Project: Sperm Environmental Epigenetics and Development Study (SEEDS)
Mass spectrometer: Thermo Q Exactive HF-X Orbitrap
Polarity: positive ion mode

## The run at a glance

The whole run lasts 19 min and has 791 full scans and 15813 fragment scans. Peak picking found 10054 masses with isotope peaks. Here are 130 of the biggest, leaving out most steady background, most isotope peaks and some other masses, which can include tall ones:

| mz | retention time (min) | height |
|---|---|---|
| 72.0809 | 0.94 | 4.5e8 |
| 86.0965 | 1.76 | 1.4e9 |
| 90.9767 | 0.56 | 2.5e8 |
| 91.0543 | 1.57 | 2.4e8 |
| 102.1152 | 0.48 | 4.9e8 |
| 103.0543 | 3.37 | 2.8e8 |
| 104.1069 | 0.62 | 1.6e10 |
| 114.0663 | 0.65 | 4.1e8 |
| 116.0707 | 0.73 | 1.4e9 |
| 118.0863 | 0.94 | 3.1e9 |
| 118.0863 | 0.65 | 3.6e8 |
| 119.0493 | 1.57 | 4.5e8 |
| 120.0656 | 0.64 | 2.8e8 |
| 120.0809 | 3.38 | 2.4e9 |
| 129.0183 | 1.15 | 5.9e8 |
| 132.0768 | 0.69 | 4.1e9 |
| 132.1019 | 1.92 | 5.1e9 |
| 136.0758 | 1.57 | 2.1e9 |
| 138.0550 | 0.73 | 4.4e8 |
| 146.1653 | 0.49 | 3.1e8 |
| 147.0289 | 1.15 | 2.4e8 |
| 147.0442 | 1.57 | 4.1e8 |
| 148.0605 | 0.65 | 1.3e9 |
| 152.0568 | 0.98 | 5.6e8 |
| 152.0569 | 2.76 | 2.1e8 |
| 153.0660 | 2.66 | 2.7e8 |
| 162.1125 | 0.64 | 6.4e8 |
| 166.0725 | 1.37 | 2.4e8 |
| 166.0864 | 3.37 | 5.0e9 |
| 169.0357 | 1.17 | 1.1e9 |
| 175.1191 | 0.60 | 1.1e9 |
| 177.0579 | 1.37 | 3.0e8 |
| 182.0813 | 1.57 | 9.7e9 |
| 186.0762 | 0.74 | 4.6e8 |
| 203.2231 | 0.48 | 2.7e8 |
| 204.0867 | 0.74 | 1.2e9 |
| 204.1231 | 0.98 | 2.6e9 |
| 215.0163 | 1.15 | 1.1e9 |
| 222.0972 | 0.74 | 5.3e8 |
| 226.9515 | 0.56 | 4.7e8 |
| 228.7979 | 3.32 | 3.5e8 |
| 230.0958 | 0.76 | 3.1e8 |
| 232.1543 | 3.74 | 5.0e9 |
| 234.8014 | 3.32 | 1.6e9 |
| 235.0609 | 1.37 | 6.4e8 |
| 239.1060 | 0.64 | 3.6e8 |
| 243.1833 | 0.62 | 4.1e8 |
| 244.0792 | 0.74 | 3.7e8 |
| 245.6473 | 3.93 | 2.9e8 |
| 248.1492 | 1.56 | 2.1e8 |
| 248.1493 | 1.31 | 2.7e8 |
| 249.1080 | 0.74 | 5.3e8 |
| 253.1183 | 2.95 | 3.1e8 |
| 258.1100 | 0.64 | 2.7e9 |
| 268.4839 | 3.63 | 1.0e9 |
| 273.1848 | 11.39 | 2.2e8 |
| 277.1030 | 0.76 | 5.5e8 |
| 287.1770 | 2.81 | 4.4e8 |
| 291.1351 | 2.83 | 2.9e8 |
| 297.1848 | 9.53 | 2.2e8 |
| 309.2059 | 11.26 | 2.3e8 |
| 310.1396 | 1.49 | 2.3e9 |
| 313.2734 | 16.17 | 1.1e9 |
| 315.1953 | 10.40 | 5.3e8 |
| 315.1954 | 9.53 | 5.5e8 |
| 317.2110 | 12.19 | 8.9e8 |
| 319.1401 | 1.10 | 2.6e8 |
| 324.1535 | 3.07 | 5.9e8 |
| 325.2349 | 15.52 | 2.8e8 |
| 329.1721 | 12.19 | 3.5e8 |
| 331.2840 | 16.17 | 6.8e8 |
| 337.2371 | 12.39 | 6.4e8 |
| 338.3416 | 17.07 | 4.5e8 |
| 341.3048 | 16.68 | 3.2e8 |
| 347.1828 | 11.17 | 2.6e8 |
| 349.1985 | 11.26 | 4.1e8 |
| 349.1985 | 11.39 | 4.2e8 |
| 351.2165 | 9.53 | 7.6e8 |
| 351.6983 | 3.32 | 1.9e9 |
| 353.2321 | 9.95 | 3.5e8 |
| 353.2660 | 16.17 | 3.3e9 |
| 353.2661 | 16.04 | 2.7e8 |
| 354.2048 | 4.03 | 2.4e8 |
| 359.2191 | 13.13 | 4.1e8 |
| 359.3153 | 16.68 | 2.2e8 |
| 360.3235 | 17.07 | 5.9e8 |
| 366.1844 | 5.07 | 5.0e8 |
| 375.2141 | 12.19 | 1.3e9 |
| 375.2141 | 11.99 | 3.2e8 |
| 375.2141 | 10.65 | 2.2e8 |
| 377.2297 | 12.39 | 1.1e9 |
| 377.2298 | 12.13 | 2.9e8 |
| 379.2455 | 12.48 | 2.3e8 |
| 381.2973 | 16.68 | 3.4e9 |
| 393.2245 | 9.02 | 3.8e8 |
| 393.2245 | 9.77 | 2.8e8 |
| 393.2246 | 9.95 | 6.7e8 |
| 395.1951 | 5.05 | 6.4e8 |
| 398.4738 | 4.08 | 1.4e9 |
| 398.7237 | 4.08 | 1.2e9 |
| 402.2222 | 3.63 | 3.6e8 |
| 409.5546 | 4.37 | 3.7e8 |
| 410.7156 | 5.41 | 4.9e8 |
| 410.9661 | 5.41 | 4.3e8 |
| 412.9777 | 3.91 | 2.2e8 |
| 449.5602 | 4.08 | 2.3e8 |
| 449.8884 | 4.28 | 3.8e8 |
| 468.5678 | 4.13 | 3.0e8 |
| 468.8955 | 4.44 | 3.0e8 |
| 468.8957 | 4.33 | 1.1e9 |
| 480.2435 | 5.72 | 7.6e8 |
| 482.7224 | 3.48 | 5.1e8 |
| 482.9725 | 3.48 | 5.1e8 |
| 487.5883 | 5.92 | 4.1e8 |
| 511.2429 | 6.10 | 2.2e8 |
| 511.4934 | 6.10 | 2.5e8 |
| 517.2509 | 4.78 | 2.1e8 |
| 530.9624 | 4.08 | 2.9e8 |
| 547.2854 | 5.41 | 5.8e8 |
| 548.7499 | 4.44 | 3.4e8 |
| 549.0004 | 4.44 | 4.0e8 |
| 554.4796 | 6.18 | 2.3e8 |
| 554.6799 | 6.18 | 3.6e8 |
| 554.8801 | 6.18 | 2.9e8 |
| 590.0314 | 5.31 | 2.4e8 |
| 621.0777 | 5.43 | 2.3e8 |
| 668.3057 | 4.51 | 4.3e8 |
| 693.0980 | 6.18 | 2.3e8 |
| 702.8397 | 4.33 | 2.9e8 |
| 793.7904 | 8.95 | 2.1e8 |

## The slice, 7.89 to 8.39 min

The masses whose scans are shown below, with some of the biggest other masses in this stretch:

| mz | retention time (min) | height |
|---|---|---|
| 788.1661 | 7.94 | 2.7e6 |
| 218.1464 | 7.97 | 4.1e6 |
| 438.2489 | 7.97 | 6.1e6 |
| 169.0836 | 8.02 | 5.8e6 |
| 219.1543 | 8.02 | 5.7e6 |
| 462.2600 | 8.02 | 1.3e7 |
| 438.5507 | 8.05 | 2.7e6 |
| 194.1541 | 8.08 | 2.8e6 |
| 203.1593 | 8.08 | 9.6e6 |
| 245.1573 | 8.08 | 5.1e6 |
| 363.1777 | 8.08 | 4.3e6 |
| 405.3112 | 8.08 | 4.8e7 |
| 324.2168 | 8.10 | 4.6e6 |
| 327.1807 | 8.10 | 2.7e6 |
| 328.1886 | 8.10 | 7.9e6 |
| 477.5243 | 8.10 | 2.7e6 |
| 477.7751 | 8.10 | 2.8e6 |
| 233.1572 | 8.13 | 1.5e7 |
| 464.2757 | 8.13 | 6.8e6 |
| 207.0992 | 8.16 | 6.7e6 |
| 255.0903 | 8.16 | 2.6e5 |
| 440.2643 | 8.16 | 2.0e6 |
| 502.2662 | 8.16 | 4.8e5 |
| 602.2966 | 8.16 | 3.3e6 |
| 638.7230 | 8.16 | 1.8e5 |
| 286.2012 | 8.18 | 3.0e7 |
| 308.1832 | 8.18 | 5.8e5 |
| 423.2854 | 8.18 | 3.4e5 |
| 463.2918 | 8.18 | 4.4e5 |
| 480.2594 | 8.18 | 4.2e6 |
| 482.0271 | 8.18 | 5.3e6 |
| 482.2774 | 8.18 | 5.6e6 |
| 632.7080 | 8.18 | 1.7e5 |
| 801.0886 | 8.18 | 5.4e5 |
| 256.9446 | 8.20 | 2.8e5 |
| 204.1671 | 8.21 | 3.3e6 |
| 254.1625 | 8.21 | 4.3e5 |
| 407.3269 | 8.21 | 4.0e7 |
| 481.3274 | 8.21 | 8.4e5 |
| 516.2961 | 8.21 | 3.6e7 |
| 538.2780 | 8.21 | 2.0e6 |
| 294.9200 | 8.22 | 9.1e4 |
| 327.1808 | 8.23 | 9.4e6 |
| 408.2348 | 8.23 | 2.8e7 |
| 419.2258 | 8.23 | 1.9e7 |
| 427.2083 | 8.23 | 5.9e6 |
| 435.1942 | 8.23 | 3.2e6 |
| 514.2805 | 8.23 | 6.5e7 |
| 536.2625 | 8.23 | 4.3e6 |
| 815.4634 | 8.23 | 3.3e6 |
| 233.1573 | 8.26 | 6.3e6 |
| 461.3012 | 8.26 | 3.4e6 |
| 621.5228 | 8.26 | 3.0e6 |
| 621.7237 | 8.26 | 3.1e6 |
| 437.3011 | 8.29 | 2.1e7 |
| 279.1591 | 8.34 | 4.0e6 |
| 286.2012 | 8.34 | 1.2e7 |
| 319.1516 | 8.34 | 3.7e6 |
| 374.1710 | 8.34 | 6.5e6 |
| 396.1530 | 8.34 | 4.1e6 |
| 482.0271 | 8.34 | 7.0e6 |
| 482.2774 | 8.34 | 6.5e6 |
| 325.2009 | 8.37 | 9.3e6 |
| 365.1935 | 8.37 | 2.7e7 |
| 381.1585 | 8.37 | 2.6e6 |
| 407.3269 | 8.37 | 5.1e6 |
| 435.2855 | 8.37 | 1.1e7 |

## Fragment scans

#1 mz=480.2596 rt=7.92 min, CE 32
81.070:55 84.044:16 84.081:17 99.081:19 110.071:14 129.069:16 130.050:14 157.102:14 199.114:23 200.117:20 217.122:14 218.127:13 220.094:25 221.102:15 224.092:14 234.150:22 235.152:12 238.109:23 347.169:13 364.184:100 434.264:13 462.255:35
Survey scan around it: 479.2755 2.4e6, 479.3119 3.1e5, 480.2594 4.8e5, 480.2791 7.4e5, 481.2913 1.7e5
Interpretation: By mass alone: 110.071 C5H8N3+, 99.081 C6H11O+, 84.081 C5H10N+, 84.044 C4H6NO+, 81.070 C6H9+. No formula scored well. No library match. The spectrum may be mixed.

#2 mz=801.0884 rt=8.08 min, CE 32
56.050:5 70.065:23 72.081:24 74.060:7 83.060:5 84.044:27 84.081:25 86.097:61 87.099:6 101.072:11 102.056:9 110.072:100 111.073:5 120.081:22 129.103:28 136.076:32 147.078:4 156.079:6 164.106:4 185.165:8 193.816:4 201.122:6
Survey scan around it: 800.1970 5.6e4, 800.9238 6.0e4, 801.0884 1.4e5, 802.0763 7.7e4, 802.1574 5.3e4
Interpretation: By mass alone: 136.076 C8H10NO+, 129.103 C6H13N2O+, 110.072 C5H8N3+, 86.097 C5H12N+, 84.044 C4H6NO+. No formula scored well. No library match.

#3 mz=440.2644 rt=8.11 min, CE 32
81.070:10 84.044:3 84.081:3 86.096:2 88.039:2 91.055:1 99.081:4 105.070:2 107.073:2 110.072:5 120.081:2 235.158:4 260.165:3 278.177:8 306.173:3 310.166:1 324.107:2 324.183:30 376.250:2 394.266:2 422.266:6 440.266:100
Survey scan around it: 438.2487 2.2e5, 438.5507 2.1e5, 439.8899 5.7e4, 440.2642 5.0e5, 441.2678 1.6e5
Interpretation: By mass alone: 110.072 C5H8N3+, 99.081 C6H11O+, 84.081 C5H10N+, 84.044 C4H6NO+, 81.070 C6H9+. No formula scored well. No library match.

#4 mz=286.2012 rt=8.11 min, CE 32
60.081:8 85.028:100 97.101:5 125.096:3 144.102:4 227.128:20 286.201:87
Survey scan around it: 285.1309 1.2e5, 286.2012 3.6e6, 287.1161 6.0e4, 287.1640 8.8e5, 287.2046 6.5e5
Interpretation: The ion is C15H28NO4+. Likely class: Fatty Acyls.

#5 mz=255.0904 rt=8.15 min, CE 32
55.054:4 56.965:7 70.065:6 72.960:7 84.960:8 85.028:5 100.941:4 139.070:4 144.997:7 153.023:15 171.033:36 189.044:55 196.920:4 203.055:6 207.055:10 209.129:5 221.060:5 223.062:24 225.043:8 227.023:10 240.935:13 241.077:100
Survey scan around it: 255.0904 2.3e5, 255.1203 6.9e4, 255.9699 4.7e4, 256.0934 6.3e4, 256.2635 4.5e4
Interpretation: Reads as metal adduct ion.

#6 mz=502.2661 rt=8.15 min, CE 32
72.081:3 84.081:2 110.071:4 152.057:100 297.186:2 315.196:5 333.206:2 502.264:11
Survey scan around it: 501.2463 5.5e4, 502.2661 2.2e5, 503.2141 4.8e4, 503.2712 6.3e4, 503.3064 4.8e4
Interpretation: Best ion formula, uncertain: C25H36N5O6+.
Candidates for C25H35N5O6 [M+H]+, with the chance of each: O=C(CCCC=CCC1C(=O)CC(O)C1C=CC(O)CCCCCO)Nc1nc2[nH]cnc2c(=O)[nH]1 (in silico) (12%); other (88%)

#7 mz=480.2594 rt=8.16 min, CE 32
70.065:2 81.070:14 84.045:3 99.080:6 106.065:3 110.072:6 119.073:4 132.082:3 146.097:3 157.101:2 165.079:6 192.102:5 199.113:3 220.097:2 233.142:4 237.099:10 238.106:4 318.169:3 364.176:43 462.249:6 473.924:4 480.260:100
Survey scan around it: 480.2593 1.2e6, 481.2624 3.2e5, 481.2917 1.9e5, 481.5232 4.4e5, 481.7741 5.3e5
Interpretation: Precursor loses H2O to 462.249. Best ion formula, uncertain: C25H38NO8+. A better scan would help confirm this.

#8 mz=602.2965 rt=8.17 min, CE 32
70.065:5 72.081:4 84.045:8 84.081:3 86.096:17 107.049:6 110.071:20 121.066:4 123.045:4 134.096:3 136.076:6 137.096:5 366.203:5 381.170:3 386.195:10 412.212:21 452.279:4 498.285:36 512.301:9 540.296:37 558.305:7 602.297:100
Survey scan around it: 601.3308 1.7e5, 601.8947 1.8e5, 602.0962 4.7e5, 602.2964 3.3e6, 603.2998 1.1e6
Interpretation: By mass alone: 136.076 C8H10NO+, 110.071 C5H8N3+, 107.049 C7H7O+, 86.096 C5H12N+, 84.045 C4H6NO+. No formula scored well. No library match.

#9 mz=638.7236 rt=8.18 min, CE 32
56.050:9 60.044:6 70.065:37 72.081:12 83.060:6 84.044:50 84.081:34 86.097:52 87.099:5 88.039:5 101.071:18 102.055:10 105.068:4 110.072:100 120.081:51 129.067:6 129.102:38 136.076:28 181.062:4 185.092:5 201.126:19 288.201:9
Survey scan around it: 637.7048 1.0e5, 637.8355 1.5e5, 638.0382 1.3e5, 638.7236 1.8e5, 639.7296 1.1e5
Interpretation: By mass alone: 129.102 C6H13N2O+, 120.081 C8H10N+, 110.072 C5H8N3+, 86.097 C5H12N+, 84.044 C4H6NO+. No formula scored well. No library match. The spectrum may be mixed.

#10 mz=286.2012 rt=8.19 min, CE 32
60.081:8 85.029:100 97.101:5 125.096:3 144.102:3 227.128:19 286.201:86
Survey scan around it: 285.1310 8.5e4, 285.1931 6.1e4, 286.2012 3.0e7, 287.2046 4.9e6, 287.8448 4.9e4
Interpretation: The ion is C15H28NO4+. Likely class: Fatty Acyls.

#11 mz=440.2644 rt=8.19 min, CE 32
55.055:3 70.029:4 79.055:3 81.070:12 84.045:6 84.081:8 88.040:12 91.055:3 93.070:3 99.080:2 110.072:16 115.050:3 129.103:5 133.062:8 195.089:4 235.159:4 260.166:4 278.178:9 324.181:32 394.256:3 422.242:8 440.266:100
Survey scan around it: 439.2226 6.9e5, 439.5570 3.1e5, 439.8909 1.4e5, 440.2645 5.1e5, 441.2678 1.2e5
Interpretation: By mass alone: 110.072 C5H8N3+, 88.040 C3H6NO2+, 84.081 C5H10N+, 84.045 C4H6NO+, 81.070 C6H9+. No formula scored well. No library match. The spectrum may be mixed.

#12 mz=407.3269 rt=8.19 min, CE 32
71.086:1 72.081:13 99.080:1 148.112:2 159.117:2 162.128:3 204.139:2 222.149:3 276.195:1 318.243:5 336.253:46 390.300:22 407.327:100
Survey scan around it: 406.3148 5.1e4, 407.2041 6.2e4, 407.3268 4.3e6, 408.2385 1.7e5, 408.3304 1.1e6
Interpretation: The ion is C24H43N2O3+.

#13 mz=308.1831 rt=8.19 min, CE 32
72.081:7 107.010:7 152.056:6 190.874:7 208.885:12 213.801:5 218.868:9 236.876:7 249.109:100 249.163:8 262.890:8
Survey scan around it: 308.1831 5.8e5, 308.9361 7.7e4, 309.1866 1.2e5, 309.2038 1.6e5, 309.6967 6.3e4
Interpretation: Precursor loses C3H9N to 249.109. Best ion formula, uncertain: C15H27NNaO4+.

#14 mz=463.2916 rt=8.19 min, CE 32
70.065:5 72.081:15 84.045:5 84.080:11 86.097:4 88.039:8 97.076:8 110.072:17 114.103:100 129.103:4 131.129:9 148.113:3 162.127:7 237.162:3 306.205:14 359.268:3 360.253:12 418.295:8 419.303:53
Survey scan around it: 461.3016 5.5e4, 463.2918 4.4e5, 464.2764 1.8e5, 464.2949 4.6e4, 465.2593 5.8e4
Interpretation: Precursor loses CO2 to 419.303. By mass alone: 131.129 C5H15N4+, 114.103 C5H12N3+, 110.072 C5H8N3+, 84.080 C5H10N+, 72.081 C4H10N+. Ranked ion formulas (unconfirmed): C24H39N4O5+, score 0.42. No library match.

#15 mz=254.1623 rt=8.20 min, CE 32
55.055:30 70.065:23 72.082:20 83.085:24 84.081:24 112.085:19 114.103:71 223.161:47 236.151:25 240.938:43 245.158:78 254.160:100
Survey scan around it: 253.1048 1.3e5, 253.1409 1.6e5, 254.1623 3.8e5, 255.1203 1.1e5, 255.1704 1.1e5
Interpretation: Precursor loses H2O to 236.151. By mass alone: 114.103 C5H12N3+, 84.081 C5H10N+, 83.085 C6H11+, 70.065 C4H8N+, 55.055 C4H7+. No formula scored well. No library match.

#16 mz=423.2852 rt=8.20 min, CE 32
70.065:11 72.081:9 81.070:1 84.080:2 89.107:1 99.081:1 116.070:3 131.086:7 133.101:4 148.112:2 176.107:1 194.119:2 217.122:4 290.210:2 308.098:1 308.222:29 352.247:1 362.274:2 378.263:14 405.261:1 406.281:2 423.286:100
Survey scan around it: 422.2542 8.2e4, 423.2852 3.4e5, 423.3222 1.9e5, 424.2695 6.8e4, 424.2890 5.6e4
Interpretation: Precursor loses CH3NO to 378.263. By mass alone: 133.101 C10H13+, 131.086 C10H11+, 116.070 C5H10NO2+, 72.081 C4H10N+, 70.065 C4H8N+. Ranked ion formulas (unconfirmed): C23H39N2O5+, score 0.73. If right, neutral C23H38N2O5, [M+H]+. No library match.

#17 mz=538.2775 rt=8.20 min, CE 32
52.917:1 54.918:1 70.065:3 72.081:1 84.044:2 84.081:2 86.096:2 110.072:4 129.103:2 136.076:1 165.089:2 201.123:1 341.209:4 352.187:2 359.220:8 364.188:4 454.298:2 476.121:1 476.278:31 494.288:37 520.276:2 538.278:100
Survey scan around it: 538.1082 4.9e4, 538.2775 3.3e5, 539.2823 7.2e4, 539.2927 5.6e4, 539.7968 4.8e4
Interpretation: Precursor loses CO2 to 494.288. C29H41NNaO7+; most likely C29H41NO7 as [M+Na]+. No structure assigned. Another ion of the same compound would help confirm this.

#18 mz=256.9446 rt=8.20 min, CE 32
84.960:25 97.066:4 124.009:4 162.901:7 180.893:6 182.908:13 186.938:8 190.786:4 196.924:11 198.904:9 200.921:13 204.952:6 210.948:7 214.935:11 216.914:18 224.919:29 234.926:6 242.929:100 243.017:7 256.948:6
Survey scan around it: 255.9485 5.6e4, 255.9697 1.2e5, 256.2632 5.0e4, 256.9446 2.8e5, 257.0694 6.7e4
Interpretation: Reads as inorganic or metal-containing ion.

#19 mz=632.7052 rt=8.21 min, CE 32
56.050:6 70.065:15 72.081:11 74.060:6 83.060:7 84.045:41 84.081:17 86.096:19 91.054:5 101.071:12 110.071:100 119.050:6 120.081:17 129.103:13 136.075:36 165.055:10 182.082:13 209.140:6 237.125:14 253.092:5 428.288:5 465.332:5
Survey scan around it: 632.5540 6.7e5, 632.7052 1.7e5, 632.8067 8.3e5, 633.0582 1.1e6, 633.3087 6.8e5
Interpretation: By mass alone: 120.081 C8H10N+, 110.071 C5H8N3+, 86.096 C5H12N+, 84.081 C5H10N+, 84.045 C4H6NO+. No formula scored well. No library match. The spectrum may be mixed.

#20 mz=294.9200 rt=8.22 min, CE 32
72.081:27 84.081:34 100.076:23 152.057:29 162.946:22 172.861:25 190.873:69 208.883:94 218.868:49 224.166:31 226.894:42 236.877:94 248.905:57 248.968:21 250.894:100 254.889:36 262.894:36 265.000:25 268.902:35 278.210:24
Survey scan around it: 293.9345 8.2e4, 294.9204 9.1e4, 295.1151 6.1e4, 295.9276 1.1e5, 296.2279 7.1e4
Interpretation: Reads as inorganic or metal-containing ion. The spectrum may be mixed.

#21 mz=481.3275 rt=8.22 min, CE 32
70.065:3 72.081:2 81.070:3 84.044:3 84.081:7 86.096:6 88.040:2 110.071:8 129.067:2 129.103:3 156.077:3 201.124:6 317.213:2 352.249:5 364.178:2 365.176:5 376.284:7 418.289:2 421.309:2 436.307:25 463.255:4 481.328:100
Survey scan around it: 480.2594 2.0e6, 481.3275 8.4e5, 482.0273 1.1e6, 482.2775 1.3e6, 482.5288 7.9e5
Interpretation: Precursor loses CH3NO to 436.307. Best ion formula, uncertain: C26H45N2O6+. Another ion of the same compound would help confirm this. The spectrum may be mixed.

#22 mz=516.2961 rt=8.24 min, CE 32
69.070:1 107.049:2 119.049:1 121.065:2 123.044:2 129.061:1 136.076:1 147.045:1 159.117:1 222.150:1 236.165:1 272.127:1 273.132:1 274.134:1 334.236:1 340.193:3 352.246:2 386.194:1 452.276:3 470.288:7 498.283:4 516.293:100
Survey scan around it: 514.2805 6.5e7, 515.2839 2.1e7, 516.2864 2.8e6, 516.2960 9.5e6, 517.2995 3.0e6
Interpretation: Comes out with scan 17, and the two masses fit one molecule, C29H41NO7, as [M+Na]+ there and [M+H]+ here. The ion is then C29H42NO7+.

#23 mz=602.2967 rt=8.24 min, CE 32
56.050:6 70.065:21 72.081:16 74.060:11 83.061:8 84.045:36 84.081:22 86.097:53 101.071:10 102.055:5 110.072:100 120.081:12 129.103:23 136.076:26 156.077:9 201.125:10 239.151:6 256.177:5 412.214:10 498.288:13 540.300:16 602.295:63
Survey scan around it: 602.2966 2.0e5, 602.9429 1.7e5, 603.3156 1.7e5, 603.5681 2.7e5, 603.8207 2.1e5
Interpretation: By mass alone: 136.076 C8H10NO+, 129.103 C6H13N2O+, 110.072 C5H8N3+, 86.097 C5H12N+, 84.045 C4H6NO+. No formula scored well. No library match. The spectrum may be mixed.

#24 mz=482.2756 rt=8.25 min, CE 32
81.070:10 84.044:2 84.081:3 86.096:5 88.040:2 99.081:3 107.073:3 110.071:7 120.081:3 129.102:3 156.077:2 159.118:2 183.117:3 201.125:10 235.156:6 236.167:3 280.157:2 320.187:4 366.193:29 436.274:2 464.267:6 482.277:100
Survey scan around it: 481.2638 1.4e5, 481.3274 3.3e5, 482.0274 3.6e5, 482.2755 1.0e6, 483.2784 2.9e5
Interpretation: By mass alone: 110.071 C5H8N3+, 99.081 C6H11O+, 86.096 C5H12N+, 84.081 C5H10N+, 81.070 C6H9+. No formula scored well. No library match.

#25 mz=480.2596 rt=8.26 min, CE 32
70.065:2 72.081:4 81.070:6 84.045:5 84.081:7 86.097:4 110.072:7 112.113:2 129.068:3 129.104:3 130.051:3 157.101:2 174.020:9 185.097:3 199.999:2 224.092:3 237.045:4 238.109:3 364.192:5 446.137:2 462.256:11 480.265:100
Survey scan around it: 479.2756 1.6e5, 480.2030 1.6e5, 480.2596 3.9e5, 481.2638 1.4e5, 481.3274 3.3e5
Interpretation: By mass alone: 86.097 C5H12N+, 84.081 C5H10N+, 84.045 C4H6NO+, 81.070 C6H9+, 72.081 C4H10N+. No formula scored well. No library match.

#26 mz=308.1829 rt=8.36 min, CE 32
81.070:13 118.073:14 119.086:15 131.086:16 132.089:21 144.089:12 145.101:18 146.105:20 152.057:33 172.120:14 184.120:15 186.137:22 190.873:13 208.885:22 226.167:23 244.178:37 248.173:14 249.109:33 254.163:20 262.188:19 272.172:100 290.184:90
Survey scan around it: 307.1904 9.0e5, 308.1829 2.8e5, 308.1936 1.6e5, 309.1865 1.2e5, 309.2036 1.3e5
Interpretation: Precursor loses C3H9N to 249.109. By mass alone: 172.120 C6H14N5O+, 81.070 C6H9+. No formula scored well. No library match.

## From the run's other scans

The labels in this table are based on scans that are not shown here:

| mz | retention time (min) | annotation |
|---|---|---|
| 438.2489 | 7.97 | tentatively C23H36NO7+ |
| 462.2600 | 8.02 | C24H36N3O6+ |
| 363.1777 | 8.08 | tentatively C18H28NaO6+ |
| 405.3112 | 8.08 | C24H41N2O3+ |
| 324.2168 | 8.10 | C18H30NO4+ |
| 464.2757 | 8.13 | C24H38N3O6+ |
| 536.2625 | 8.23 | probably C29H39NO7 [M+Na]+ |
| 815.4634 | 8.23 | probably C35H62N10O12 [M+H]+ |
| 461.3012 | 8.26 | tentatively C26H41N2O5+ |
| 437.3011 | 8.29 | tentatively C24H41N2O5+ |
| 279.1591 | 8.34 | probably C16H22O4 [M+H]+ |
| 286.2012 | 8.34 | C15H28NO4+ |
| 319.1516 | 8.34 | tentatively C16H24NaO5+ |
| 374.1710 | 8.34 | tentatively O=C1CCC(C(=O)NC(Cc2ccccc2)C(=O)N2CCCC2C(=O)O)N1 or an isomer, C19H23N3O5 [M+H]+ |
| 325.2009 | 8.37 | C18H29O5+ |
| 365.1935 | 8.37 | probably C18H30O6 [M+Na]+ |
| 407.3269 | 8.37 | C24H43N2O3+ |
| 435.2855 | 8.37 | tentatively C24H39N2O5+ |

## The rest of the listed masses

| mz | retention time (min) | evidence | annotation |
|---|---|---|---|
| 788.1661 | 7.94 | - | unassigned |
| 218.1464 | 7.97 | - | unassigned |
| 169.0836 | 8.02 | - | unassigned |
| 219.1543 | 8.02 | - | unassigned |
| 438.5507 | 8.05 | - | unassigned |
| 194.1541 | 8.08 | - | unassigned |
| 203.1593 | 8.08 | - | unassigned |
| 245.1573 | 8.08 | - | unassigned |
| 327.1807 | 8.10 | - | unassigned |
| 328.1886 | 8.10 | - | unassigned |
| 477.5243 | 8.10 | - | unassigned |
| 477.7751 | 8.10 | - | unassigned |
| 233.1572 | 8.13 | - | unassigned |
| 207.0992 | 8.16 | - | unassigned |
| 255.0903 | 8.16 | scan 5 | probably a metal adduct ion |
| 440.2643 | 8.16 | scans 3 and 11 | unassigned |
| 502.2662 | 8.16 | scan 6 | tentatively C25H36N5O6+ |
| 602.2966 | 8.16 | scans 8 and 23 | unassigned |
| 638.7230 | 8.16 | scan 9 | unassigned |
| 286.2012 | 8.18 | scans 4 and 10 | C15H28NO4+ |
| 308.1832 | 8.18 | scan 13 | tentatively C15H27NNaO4+ |
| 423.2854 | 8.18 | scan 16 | unassigned |
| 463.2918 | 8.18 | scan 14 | unassigned |
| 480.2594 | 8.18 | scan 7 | tentatively C25H38NO8+ |
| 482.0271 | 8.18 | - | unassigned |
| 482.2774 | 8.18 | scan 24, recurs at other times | unassigned (perhaps background, or a peak's tail) |
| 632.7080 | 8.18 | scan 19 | unassigned |
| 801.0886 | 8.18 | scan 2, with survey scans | probably an isotope peak of 800.4175 |
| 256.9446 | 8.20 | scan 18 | probably an inorganic or metal-containing ion |
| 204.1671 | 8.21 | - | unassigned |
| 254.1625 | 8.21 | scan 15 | unassigned |
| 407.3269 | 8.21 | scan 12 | C24H43N2O3+ |
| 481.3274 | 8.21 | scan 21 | tentatively C26H45N2O6+ (the spectrum may be mixed) |
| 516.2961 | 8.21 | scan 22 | probably C29H41NO7 [M+H]+ |
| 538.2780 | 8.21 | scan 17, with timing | probably [M+Na]+ of the molecule that gives 516.2961 (C29H41NO7) |
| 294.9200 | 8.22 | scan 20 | probably an inorganic or metal-containing ion |
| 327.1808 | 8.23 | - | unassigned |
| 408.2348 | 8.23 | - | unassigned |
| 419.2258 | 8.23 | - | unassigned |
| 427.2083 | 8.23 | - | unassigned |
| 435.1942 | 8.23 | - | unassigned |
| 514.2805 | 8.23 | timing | probably [M+H]+ of the molecule that gives 536.2625 (C29H39NO7) |
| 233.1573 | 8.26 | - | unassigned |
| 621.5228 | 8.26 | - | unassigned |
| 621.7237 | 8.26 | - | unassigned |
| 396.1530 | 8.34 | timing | probably [M+Na]+ of the molecule that gives 374.1710 (C19H23N3O5) |
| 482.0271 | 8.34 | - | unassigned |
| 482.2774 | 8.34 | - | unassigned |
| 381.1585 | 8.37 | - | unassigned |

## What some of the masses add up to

- At 8.21 min, 2 masses probably come from one molecule, C29H41NO7: 516.2961 [M+H]+ and 538.2780 [M+Na]+.
- At 8.23 min, 2 masses probably come from one molecule, C29H39NO7: 536.2625 [M+Na]+ and 514.2805 [M+H]+.
- At 8.34 min, 2 masses probably come from one molecule, tentatively O=C1CCC(C(=O)NC(Cc2ccccc2)C(=O)N2CCCC2C(=O)O)N1 or an isomer (C19H23N3O5): 374.1710 [M+H]+ and 396.1530 [M+Na]+.